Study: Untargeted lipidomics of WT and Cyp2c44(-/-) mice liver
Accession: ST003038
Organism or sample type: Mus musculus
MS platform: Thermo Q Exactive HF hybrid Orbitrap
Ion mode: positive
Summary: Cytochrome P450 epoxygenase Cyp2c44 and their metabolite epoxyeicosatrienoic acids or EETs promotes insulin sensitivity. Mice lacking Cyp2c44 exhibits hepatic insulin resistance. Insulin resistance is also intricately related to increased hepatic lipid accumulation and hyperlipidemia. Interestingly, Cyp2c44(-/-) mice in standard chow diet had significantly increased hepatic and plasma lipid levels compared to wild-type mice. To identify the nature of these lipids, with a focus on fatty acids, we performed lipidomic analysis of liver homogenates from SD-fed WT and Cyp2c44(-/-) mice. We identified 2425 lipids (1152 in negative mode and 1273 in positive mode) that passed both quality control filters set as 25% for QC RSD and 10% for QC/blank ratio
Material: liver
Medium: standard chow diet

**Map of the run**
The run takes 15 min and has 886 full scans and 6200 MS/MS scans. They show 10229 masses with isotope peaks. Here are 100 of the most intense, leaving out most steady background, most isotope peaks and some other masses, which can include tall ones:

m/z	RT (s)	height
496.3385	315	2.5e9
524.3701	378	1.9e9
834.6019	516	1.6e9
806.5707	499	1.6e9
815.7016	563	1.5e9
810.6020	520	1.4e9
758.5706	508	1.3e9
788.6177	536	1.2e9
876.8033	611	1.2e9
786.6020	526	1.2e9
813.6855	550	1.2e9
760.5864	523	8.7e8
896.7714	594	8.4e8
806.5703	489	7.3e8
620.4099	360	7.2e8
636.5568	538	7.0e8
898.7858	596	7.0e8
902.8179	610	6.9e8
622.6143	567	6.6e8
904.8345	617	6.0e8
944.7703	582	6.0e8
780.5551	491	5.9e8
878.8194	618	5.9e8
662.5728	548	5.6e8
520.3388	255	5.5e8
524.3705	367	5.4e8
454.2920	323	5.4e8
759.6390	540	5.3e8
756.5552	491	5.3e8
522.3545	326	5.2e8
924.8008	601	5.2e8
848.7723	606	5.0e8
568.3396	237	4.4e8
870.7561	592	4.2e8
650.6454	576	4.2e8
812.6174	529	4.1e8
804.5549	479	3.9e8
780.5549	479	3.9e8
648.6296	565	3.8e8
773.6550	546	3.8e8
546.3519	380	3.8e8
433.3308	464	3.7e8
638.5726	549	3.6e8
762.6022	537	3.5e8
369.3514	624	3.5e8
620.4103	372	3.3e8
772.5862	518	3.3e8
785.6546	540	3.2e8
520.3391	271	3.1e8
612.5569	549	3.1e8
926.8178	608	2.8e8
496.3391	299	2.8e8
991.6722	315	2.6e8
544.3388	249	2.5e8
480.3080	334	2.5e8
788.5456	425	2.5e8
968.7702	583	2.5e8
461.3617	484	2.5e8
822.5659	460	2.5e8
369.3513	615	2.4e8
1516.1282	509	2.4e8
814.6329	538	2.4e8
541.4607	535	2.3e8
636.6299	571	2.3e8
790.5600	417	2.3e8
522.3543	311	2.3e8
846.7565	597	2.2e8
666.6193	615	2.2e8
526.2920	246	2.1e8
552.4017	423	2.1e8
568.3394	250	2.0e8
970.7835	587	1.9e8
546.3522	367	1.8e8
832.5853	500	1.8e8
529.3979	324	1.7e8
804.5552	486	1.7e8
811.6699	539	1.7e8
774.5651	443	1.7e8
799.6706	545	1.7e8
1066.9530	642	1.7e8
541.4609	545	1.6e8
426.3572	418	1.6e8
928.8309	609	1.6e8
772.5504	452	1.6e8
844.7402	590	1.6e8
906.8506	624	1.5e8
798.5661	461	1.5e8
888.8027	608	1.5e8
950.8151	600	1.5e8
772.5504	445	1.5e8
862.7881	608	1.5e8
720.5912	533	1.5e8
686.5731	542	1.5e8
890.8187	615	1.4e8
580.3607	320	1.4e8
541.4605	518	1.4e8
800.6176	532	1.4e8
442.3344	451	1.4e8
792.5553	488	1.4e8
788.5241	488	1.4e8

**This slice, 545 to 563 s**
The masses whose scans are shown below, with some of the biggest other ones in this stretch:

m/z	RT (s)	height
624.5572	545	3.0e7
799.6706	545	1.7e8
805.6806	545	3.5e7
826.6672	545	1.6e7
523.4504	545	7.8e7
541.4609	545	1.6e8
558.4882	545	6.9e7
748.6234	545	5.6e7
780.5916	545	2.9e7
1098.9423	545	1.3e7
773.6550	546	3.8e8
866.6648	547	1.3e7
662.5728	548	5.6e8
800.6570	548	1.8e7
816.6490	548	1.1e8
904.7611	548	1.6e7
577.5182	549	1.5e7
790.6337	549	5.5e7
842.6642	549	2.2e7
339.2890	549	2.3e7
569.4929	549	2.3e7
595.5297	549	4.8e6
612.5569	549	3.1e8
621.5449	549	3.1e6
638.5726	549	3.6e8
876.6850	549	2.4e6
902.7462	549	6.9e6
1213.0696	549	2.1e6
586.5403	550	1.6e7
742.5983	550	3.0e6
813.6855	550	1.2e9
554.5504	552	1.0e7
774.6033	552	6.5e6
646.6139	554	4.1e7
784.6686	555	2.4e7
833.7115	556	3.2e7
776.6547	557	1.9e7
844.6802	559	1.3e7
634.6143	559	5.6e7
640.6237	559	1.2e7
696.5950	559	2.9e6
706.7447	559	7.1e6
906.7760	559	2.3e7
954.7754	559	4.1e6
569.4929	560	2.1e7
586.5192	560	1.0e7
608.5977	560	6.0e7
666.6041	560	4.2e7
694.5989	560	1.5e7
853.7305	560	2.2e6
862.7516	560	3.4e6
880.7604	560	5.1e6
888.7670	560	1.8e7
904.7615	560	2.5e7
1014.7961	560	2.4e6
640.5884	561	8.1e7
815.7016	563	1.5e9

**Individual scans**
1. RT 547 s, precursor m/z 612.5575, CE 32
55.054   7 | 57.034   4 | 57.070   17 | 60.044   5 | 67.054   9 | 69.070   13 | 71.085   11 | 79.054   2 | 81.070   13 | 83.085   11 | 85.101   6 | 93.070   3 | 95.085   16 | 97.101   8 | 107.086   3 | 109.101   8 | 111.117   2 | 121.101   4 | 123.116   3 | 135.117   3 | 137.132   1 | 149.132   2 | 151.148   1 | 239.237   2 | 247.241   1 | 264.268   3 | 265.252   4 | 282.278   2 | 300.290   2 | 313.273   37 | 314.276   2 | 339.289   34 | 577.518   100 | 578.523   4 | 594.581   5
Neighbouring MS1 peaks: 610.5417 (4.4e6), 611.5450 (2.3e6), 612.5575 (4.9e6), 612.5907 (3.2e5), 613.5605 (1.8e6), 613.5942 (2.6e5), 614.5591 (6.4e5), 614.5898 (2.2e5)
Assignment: Fragments are those of a diacylglycerol. Mass fits DG 16:0_18:1, C37H70O5, as [M+NH4]+.
Peak formulas, by exact mass:
55.054 C4H7+
57.070 C4H9+
60.044 C2H6NO+
67.054 C5H7+
69.070 C5H9+
71.085 C5H11+
81.070 C6H9+
83.085 C6H11+
85.101 C6H13+
95.085 C7H11+
97.101 C7H13+
109.101 C8H13+
313.273 C19H37O3+
339.289 C21H39O3+
577.518 C37H69O4+

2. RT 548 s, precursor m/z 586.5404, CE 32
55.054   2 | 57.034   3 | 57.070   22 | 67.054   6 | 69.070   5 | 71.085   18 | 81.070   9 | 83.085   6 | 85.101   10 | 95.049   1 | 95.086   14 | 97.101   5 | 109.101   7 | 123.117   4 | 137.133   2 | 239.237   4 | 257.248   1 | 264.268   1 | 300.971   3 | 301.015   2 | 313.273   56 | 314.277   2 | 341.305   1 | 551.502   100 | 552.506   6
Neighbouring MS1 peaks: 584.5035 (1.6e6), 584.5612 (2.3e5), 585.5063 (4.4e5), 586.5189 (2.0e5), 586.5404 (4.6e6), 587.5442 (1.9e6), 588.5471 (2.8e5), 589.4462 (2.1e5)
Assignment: [M+NH4]+ of DG 16:0_16:0, C35H68O5 (rule-based lipid annotation). The spectrum gives chain length, not branching or attachment site.
Peak formulas, by exact mass:
57.070 C4H9+
67.054 C5H7+
69.070 C5H9+
71.085 C5H11+
81.070 C6H9+
83.085 C6H11+
85.101 C6H13+
95.086 C7H11+
97.101 C7H13+
109.101 C8H13+
239.237 C16H31O+
313.273 C19H37O3+
551.502 C35H67O4+

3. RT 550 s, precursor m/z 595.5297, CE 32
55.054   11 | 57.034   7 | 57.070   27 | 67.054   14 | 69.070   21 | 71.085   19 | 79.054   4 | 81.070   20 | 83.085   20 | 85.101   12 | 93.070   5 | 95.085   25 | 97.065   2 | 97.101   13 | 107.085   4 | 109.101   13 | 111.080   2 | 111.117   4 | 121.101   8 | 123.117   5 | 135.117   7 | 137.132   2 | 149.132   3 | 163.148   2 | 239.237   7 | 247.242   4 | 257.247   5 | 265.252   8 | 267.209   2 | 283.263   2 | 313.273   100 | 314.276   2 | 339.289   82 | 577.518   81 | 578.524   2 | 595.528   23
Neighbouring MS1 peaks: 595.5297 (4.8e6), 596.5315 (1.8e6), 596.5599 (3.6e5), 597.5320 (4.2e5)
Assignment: Appears at about the same time as scan 1, and together they fit one molecule, C37H70O5, as [M+NH4]+ there and [M+H]+ here. So this ion is probably C37H71O5+.
Peak formulas, by exact mass:
55.054 C4H7+
57.034 C3H5O+
57.070 C4H9+
67.054 C5H7+
69.070 C5H9+
71.085 C5H11+
81.070 C6H9+
83.085 C6H11+
85.101 C6H13+
93.070 C7H9+
95.085 C7H11+
97.101 C7H13+
109.101 C8H13+
135.117 C10H15+
239.237 C16H31O+
257.247 C16H33O2+
265.252 C18H33O+
313.273 C19H37O3+
339.289 C21H39O3+
577.518 C37H69O4+
595.528 C37H71O5+ (precursor)

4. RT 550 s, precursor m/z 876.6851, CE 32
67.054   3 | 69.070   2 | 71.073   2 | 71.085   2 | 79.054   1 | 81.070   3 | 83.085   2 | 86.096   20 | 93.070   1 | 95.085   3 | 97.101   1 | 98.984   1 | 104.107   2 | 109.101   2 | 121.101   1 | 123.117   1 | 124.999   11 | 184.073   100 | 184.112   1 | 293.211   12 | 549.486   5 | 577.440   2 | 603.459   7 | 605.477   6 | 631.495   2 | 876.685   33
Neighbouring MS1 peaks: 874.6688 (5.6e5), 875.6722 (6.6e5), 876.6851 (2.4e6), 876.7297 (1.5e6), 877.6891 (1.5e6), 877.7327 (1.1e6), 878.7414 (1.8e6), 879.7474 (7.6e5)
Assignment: Lipid: PC O-44:6 (C52H94NO7P, [M+H]+).
Peak formulas, by exact mass:
86.096 C5H12N+
124.999 C2H6O4P+
184.073 C5H15NO4P+
293.211 C18H29O3+
549.486 C35H65O4+
876.685 C52H95NO7P+ (precursor)

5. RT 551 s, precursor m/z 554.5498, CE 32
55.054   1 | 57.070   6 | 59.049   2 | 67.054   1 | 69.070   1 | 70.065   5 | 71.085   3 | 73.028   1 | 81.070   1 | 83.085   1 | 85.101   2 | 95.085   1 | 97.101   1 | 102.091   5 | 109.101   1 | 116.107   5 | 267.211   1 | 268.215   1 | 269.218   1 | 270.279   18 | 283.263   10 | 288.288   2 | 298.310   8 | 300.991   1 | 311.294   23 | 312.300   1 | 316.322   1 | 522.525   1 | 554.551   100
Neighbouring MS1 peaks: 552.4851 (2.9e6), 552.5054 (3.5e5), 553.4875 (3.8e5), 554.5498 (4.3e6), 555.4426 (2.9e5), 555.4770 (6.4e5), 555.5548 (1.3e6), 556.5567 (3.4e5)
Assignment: Ion formula C35H72NO3+; adduct and structure open. (p = 0.99).
Peak formulas, by exact mass:
57.070 C4H9+
59.049 C3H7O+
69.070 C5H9+
71.085 C5H11+
81.070 C6H9+
83.085 C6H11+
85.101 C6H13+
270.279 C17H36NO+
283.263 C18H35O2+
288.288 C17H38NO2+
298.310 C19H40NO+
311.294 C20H39O2+
554.551 C35H72NO3+ (precursor)

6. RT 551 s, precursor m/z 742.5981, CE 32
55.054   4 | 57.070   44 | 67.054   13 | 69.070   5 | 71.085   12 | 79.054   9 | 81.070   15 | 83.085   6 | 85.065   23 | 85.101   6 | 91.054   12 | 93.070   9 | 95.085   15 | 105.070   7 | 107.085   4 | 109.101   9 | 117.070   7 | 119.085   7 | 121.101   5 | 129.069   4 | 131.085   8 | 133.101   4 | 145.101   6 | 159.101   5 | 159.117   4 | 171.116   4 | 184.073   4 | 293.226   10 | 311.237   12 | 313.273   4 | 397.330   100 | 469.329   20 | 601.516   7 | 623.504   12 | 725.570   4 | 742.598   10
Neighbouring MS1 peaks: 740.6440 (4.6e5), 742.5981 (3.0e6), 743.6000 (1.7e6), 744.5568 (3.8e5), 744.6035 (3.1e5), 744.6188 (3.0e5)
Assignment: Likely formula C46H76O6 ([M+NH4]+, ion C46H80NO6+). (p = 0.97).
Peak formulas, by exact mass:
57.070 C4H9+
67.054 C5H7+
69.070 C5H9+
71.085 C5H11+
79.054 C6H7+
81.070 C6H9+
83.085 C6H11+
85.065 C5H9O+
85.101 C6H13+
91.054 C7H7+
93.070 C7H9+
95.085 C7H11+
105.070 C8H9+
107.085 C8H11+
109.101 C8H13+
117.070 C9H9+
119.085 C9H11+
131.085 C10H11+
133.101 C10H13+
145.101 C11H13+
159.101 C8H15O3+
171.116 C13H15+
293.226 C22H29+
311.237 C22H31O+
397.330 C24H45O4+
469.329 C30H45O4+
601.516 C39H69O4+
623.504 C41H67O4+
742.598 C46H80NO6+ (precursor)

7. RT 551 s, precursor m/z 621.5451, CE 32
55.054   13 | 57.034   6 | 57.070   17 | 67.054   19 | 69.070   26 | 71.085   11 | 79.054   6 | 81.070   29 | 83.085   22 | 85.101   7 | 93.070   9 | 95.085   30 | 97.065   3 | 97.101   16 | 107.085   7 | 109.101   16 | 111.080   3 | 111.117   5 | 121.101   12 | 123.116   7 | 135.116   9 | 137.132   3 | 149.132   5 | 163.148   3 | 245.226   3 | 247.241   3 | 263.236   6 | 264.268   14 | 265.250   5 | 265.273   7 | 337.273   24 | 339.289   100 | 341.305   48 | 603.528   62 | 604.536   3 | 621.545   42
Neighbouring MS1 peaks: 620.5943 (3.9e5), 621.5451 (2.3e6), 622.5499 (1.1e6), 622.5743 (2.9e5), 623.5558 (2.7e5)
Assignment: Best ion formula, uncertain: C39H73O5+.
Peak formulas, by exact mass:
55.054 C4H7+
57.034 C3H5O+
57.070 C4H9+
67.054 C5H7+
69.070 C5H9+
71.085 C5H11+
79.054 C6H7+
81.070 C6H9+
83.085 C6H11+
85.101 C6H13+
93.070 C7H9+
95.085 C7H11+
97.101 C7H13+
107.085 C8H11+
109.101 C8H13+
111.117 C8H15+
135.116 C10H15+
149.132 C11H17+
263.236 C18H31O+
337.273 C21H37O3+
339.289 C21H39O3+
341.305 C21H41O3+
621.545 C39H73O5+ (precursor)

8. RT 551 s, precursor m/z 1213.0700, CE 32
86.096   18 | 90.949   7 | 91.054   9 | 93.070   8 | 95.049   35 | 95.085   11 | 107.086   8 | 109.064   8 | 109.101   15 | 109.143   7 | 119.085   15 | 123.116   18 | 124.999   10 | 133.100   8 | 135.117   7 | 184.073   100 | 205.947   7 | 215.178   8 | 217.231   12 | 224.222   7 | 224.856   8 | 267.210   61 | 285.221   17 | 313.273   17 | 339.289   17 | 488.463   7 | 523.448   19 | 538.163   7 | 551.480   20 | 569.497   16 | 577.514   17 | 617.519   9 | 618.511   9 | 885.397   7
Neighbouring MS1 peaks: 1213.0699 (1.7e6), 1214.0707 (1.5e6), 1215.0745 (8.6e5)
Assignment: Fragments with one fitting formula: 135.117 C10H15+, 133.100 C10H13+, 119.085 C9H11+, 109.101 C8H13+, 107.086 C8H11+, 95.085 C7H11+, 93.070 C7H9+, 91.054 C7H7+, 86.096 C5H12N+. No formula scored well. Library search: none.

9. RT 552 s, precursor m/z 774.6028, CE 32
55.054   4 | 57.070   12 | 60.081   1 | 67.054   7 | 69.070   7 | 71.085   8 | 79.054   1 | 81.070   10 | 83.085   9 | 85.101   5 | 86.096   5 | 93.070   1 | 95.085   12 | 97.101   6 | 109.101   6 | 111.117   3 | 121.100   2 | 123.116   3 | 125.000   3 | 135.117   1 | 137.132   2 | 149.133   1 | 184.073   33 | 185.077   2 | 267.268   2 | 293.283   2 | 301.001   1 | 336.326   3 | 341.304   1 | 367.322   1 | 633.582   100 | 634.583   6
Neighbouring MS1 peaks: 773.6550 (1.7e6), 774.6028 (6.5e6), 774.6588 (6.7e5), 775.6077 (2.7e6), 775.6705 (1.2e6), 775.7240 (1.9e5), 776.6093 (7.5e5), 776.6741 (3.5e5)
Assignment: Ion formula C43H85NO8P+; adduct and structure open. (p = 1.00). Likely class: Glycerophospholipids.
Peak formulas, by exact mass:
55.054 C4H7+
57.070 C4H9+
67.054 C5H7+
69.070 C5H9+
71.085 C5H11+
81.070 C6H9+
83.085 C6H11+
85.101 C6H13+
86.096 C5H12N+
95.085 C7H11+
97.101 C7H13+
109.101 C8H13+
184.073 C5H15NO4P+
633.582 C41H77O4+

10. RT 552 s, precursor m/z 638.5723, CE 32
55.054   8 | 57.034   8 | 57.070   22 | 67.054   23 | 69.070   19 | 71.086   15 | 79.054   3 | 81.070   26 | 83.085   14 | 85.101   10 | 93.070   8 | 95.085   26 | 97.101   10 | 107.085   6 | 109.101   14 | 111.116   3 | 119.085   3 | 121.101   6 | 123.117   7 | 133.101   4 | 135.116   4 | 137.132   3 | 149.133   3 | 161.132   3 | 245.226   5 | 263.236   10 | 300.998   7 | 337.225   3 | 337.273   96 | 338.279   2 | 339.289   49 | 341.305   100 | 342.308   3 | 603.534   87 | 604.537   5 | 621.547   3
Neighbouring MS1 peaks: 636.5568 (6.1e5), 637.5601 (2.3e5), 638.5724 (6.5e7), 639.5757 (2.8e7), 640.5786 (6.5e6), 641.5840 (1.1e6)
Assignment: diacylglycerol; DG 36:2; C39H72O5; [M+NH4]+. Sum composition; the individual chains are not resolved.
Peak formulas, by exact mass:
55.054 C4H7+
57.034 C3H5O+
57.070 C4H9+
67.054 C5H7+
69.070 C5H9+
71.086 C5H11+
81.070 C6H9+
83.085 C6H11+
85.101 C6H13+
93.070 C7H9+
95.085 C7H11+
97.101 C7H13+
107.085 C8H11+
109.101 C8H13+
245.226 C18H29+
263.236 C18H31O+
337.273 C21H37O3+
339.289 C21H39O3+
341.305 C21H41O3+
603.534 C39H71O4+

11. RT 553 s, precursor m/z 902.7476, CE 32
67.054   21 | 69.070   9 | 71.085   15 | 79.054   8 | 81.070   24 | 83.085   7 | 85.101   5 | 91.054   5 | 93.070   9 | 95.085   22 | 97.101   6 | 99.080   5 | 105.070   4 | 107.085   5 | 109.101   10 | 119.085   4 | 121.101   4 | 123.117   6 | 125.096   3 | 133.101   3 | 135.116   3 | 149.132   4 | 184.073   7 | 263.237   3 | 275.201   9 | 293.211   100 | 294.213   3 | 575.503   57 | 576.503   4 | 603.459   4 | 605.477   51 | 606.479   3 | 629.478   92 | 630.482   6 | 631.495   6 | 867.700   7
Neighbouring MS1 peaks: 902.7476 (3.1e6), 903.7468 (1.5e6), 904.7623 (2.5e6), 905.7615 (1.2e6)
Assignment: Best ion formula, uncertain: C55H100NO8+.
Peak formulas, by exact mass:
67.054 C5H7+
69.070 C5H9+
71.085 C5H11+
79.054 C6H7+
81.070 C6H9+
83.085 C6H11+
85.101 C6H13+
91.054 C7H7+
93.070 C7H9+
95.085 C7H11+
97.101 C7H13+
99.080 C6H11O+
107.085 C8H11+
109.101 C8H13+
119.085 C9H11+
275.201 C18H27O2+
293.211 C18H29O3+
575.503 C37H67O4+
603.459 C37H63O6+
605.477 C37H65O6+
629.478 C39H65O6+
631.495 C39H67O6+

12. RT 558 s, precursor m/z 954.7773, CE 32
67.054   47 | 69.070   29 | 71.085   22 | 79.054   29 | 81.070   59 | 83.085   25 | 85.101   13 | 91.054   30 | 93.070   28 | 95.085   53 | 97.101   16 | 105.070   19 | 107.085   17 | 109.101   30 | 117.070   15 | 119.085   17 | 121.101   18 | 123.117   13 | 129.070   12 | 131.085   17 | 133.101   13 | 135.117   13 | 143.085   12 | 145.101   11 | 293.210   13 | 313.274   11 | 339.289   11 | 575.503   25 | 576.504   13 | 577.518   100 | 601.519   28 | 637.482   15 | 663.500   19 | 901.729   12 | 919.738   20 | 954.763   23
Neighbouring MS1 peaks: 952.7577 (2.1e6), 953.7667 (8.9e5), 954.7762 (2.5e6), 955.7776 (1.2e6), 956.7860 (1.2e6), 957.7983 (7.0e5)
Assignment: Best ion formula, uncertain: C57H105NNaO8+. This ion alone may not settle the call. (p = 0.76).
Peak formulas, by exact mass:
67.054 C5H7+
69.070 C5H9+
71.085 C5H11+
79.054 C6H7+
81.070 C6H9+
83.085 C6H11+
85.101 C6H13+
91.054 C7H7+
93.070 C7H9+
95.085 C7H11+
97.101 C7H13+
105.070 C8H9+
107.085 C8H11+
109.101 C8H13+
117.070 C9H9+
119.085 C9H11+
129.070 C10H9+
131.085 C10H11+
133.101 C10H13+
135.117 C10H15+
143.085 C11H11+
145.101 C11H13+
313.274 C19H37O3+
637.482 C39H66NaO5+
954.763 C57H105NNaO8+ (precursor)

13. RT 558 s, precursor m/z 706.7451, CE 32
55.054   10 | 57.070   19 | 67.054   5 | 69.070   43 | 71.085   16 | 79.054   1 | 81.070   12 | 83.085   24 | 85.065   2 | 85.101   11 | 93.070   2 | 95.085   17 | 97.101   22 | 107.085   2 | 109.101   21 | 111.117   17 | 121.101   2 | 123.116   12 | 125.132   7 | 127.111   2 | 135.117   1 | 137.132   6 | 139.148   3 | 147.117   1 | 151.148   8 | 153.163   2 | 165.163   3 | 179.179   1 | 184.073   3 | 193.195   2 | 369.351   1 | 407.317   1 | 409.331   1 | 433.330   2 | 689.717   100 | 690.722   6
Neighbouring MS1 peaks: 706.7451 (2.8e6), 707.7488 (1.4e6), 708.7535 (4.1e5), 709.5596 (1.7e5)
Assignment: Precursor loses NH3 to 689.717. Fragments with one fitting formula: 151.148 C11H19+, 137.132 C10H17+, 125.132 C9H17+, 111.117 C8H15+, 109.101 C8H13+, 97.101 C7H13+, 95.085 C7H11+, 85.101 C6H13+, 83.085 C6H11+, 81.070 C6H9+, 71.085 C5H11+, 69.070 C5H9+, 57.070 C4H9+, 55.054 C4H7+. No formula scored well. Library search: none.

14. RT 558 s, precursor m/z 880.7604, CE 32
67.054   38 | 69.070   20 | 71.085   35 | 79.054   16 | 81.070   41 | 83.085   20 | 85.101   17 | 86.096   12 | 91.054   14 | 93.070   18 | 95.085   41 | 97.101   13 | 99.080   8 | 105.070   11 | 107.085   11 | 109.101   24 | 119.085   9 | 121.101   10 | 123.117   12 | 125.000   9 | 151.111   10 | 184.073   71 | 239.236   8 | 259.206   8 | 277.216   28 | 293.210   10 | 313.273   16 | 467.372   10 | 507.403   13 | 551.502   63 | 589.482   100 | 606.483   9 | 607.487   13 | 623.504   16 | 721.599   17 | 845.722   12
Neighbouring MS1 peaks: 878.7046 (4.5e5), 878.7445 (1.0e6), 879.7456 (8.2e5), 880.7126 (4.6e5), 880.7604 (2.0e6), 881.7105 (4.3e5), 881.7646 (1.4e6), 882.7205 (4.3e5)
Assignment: Precursor loses H2O + NH3 to 845.722. Fragments with one fitting formula: 119.085 C9H11+, 109.101 C8H13+, 107.085 C8H11+, 105.070 C8H9+, 97.101 C7H13+, 95.085 C7H11+, 93.070 C7H9+, 91.054 C7H7+, 86.096 C5H12N+, 85.101 C6H13+, 83.085 C6H11+, 81.070 C6H9+, 79.054 C6H7+, 71.085 C5H11+, 69.070 C5H9+, 67.054 C5H7+. No formula scored well. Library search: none.

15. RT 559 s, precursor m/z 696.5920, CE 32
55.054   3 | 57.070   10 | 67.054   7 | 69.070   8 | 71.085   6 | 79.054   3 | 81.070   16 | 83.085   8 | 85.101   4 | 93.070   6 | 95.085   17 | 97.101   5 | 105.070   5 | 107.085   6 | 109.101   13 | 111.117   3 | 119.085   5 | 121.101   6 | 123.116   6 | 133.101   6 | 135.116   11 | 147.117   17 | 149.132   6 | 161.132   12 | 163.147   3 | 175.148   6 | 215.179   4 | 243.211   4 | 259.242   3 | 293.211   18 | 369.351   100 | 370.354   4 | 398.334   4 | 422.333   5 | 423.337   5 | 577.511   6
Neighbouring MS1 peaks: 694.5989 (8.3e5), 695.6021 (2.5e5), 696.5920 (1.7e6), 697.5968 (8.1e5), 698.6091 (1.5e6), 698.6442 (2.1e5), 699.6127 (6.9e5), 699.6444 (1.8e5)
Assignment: Likely formula C45H74O4 ([M+NH4]+, ion C45H78NO4+). (p = 0.87).
Peak formulas, by exact mass:
57.070 C4H9+
67.054 C5H7+
69.070 C5H9+
71.085 C5H11+
81.070 C6H9+
83.085 C6H11+
93.070 C7H9+
95.085 C7H11+
97.101 C7H13+
105.070 C8H9+
107.085 C8H11+
109.101 C8H13+
119.085 C9H11+
133.101 C10H13+
135.116 C10H15+
147.117 C11H15+
149.132 C11H17+
161.132 C12H17+
175.148 C13H19+
243.211 C18H27+
293.211 C18H29O3+
369.351 C27H45+

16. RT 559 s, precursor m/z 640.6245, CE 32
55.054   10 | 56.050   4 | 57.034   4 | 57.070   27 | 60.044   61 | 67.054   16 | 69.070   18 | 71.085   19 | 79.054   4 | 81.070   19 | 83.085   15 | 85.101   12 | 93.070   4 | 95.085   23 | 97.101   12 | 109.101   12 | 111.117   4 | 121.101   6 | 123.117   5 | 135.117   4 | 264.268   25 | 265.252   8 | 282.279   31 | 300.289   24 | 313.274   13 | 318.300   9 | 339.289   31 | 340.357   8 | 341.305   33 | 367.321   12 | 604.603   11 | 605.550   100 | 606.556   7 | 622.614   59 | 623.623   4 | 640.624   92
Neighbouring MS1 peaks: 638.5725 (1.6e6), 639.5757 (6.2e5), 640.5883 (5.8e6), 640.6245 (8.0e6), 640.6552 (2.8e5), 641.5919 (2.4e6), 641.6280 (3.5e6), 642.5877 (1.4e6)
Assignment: Best ion formula, uncertain: C40H82NO4+. (p = 0.74).
Peak formulas, by exact mass:
55.054 C4H7+
57.034 C3H5O+
57.070 C4H9+
60.044 C2H6NO+
67.054 C5H7+
69.070 C5H9+
71.085 C5H11+
79.054 C6H7+
81.070 C6H9+
83.085 C6H11+
85.101 C6H13+
95.085 C7H11+
97.101 C7H13+
109.101 C8H13+
111.117 C8H15+
135.117 C10H15+
264.268 C18H34N+
265.252 C18H33O+
282.279 C18H36NO+
300.289 C18H38NO2+
313.274 C19H37O3+
318.300 C18H40NO3+
339.289 C21H39O3+
340.357 C22H46NO+
341.305 C21H41O3+
604.603 C40H78NO2+
622.614 C40H80NO3+
640.624 C40H82NO4+ (precursor)

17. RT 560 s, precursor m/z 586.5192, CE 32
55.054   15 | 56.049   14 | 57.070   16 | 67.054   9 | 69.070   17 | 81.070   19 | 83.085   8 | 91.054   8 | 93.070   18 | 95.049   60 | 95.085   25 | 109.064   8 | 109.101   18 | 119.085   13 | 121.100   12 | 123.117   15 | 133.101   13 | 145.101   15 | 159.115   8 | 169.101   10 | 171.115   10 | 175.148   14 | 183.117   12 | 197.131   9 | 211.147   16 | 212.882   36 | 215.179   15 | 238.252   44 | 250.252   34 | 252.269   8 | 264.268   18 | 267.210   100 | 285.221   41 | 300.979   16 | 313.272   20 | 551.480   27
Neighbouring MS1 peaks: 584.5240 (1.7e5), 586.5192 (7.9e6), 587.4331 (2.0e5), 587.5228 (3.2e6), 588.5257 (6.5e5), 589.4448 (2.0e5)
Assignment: Best ion formula, uncertain: C38H68NO3+. This ion alone may not settle the call. (p = 0.84).
Peak formulas, by exact mass:
55.054 C4H7+
57.070 C4H9+
67.054 C5H7+
69.070 C5H9+
81.070 C6H9+
83.085 C6H11+
91.054 C7H7+
93.070 C7H9+
95.049 C6H7O+
95.085 C7H11+
109.064 C7H9O+
109.101 C8H13+
119.085 C9H11+
133.101 C10H13+
145.101 C11H13+
169.101 C13H13+
171.115 C13H15+
175.148 C13H19+
183.117 C14H15+
197.131 C15H17+
211.147 C16H19+
215.179 C16H23+
238.252 C16H32N+
250.252 C17H32N+
252.269 C17H34N+
264.268 C18H34N+
267.210 C20H27+
285.221 C20H29O+
313.272 C19H37O3+
551.480 C38H63O2+

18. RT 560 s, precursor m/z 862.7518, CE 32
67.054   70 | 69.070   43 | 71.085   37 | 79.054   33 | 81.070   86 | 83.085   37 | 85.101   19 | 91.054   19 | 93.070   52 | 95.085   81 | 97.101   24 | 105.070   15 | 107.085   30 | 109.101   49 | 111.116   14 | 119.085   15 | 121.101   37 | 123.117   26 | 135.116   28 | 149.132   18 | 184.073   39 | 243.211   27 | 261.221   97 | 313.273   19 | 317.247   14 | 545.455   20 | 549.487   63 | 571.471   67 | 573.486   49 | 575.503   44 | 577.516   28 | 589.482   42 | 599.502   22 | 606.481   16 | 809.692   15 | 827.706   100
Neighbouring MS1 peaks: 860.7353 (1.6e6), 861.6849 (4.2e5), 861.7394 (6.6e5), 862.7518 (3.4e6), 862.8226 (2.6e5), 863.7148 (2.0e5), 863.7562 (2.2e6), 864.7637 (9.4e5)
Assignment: Fragments with one fitting formula: 149.132 C11H17+, 135.116 C10H15+, 119.085 C9H11+, 111.116 C8H15+, 109.101 C8H13+, 107.085 C8H11+, 105.070 C8H9+, 97.101 C7H13+, 95.085 C7H11+, 93.070 C7H9+, 91.054 C7H7+, 85.101 C6H13+, 83.085 C6H11+, 81.070 C6H9+, 79.054 C6H7+, 71.085 C5H11+, 69.070 C5H9+, 67.054 C5H7+. Commonly read as 91.054 (benzyl or tropylium), though other structures fit. No formula scored well. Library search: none.

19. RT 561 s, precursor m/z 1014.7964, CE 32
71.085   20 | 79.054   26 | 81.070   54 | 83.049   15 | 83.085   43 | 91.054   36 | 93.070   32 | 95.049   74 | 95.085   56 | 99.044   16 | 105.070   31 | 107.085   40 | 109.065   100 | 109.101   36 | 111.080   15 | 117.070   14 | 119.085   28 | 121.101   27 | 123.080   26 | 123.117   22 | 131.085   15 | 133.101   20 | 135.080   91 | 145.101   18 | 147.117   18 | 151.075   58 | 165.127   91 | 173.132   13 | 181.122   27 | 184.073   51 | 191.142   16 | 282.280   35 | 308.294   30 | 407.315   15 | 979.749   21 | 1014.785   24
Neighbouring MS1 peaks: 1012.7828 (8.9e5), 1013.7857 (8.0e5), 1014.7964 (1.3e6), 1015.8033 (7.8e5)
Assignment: Fragments with one fitting formula: 173.132 C13H17+, 147.117 C11H15+, 145.101 C11H13+, 133.101 C10H13+, 131.085 C10H11+, 119.085 C9H11+, 117.070 C9H9+, 109.101 C8H13+, 107.085 C8H11+, 105.070 C8H9+, 95.085 C7H11+, 93.070 C7H9+, 91.054 C7H7+, 83.085 C6H11+, 81.070 C6H9+, 79.054 C6H7+, 71.085 C5H11+. Commonly read as 91.054 (benzyl or tropylium), though other structures fit. No formula scored well. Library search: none.

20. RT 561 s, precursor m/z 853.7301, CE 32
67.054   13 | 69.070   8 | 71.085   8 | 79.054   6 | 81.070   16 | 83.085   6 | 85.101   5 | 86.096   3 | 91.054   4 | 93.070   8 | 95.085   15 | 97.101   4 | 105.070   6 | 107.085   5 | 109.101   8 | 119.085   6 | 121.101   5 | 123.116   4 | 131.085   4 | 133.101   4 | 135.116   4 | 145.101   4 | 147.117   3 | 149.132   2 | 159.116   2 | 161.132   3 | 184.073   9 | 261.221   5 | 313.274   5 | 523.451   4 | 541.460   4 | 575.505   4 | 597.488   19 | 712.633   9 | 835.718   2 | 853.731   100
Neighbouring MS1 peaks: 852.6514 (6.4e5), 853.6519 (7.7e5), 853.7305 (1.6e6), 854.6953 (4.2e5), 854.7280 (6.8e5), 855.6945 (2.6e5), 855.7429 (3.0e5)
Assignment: Precursor loses H2O to 835.718. Fragments with one fitting formula: 161.132 C12H17+, 159.116 C12H15+, 149.132 C11H17+, 147.117 C11H15+, 145.101 C11H13+, 135.116 C10H15+, 133.101 C10H13+, 131.085 C10H11+, 119.085 C9H11+, 109.101 C8H13+, 107.085 C8H11+, 105.070 C8H9+, 97.101 C7H13+, 95.085 C7H11+, 93.070 C7H9+, 91.054 C7H7+, 86.096 C5H12N+, 85.101 C6H13+, 83.085 C6H11+, 81.070 C6H9+, 79.054 C6H7+, 71.085 C5H11+, 69.070 C5H9+, 67.054 C5H7+. Commonly read as 91.054 (benzyl or tropylium), though other structures fit. No formula scored well. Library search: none.

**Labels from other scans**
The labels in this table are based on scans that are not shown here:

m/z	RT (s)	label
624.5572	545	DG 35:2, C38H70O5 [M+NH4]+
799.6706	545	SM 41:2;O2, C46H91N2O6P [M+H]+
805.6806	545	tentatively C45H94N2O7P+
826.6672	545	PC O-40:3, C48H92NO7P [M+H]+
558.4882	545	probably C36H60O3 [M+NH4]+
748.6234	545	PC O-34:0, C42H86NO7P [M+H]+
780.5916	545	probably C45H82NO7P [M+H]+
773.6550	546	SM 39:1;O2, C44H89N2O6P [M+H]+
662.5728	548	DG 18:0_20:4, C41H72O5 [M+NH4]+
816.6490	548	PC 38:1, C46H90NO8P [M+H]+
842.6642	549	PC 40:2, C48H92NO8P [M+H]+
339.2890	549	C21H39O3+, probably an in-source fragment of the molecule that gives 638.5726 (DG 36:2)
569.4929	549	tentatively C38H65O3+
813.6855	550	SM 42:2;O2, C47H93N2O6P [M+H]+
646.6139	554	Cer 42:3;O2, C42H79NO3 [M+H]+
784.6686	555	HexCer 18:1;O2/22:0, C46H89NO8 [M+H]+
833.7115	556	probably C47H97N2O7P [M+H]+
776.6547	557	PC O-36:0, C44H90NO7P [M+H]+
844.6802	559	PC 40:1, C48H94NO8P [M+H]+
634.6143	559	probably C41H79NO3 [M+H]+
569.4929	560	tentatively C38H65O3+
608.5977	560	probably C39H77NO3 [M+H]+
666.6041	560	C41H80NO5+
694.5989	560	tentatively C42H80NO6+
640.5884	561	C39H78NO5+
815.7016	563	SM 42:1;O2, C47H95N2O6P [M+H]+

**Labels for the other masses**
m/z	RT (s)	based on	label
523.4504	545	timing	probably [M+H-H2O]+ of the molecule that gives 558.4882 (C36H60O3)
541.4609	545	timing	probably [M+H]+ of the molecule that gives 558.4882 (C36H60O3)
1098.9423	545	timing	probably [2M+NH4]+ of the molecule that gives 558.4882 (C36H60O3)
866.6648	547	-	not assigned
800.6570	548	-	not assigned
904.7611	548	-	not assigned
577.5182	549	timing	probably [M+H-H2O]+ of the molecule that gives 612.5569 (DG 16:0_18:1)
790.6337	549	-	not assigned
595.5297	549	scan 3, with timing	probably [M+H]+ of the molecule that gives 612.5569 (DG 16:0_18:1)
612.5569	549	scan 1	DG 16:0_18:1, C37H70O5 [M+NH4]+
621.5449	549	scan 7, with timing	probably [M+H]+ of the molecule that gives 638.5726 (DG 36:2)
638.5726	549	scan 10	DG 36:2, C39H72O5 [M+NH4]+
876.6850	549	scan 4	PC O-44:6, C52H94NO7P [M+H]+
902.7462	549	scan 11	tentatively C55H100NO8+
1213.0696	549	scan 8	not assigned
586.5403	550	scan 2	DG 16:0_16:0, C35H68O5 [M+NH4]+
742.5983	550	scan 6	probably C46H76O6 [M+NH4]+
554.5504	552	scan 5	C35H72NO3+
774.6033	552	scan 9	C43H85NO8P+
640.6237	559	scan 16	tentatively C40H82NO4+
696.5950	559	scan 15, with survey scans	probably an isotope peak of 694.5989, and not the ion that its scan alone suggests
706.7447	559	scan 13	not assigned
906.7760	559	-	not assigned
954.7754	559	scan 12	tentatively C57H105NNaO8+
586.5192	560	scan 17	tentatively C38H68NO3+
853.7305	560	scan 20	not assigned
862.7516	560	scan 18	not assigned
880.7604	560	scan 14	not assigned
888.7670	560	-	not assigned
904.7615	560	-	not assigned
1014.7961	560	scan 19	not assigned

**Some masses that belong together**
- At 545 s, 4 masses probably come from one molecule, C36H60O3: 558.4882 [M+NH4]+, 541.4609 [M+H]+, 523.4504 [M+H-H2O]+ and 1098.9423 [2M+NH4]+.
- At 549 s, 3 masses probably come from one molecule, DG 36:2 (C39H72O5): 638.5726 [M+NH4]+, 621.5449 [M+H]+ and 339.2890 fragment.
- At 549 s, 3 masses probably come from one molecule, DG 16:0_18:1 (C37H70O5): 612.5569 [M+NH4]+, 595.5297 [M+H]+ and 577.5182 [M+H-H2O]+.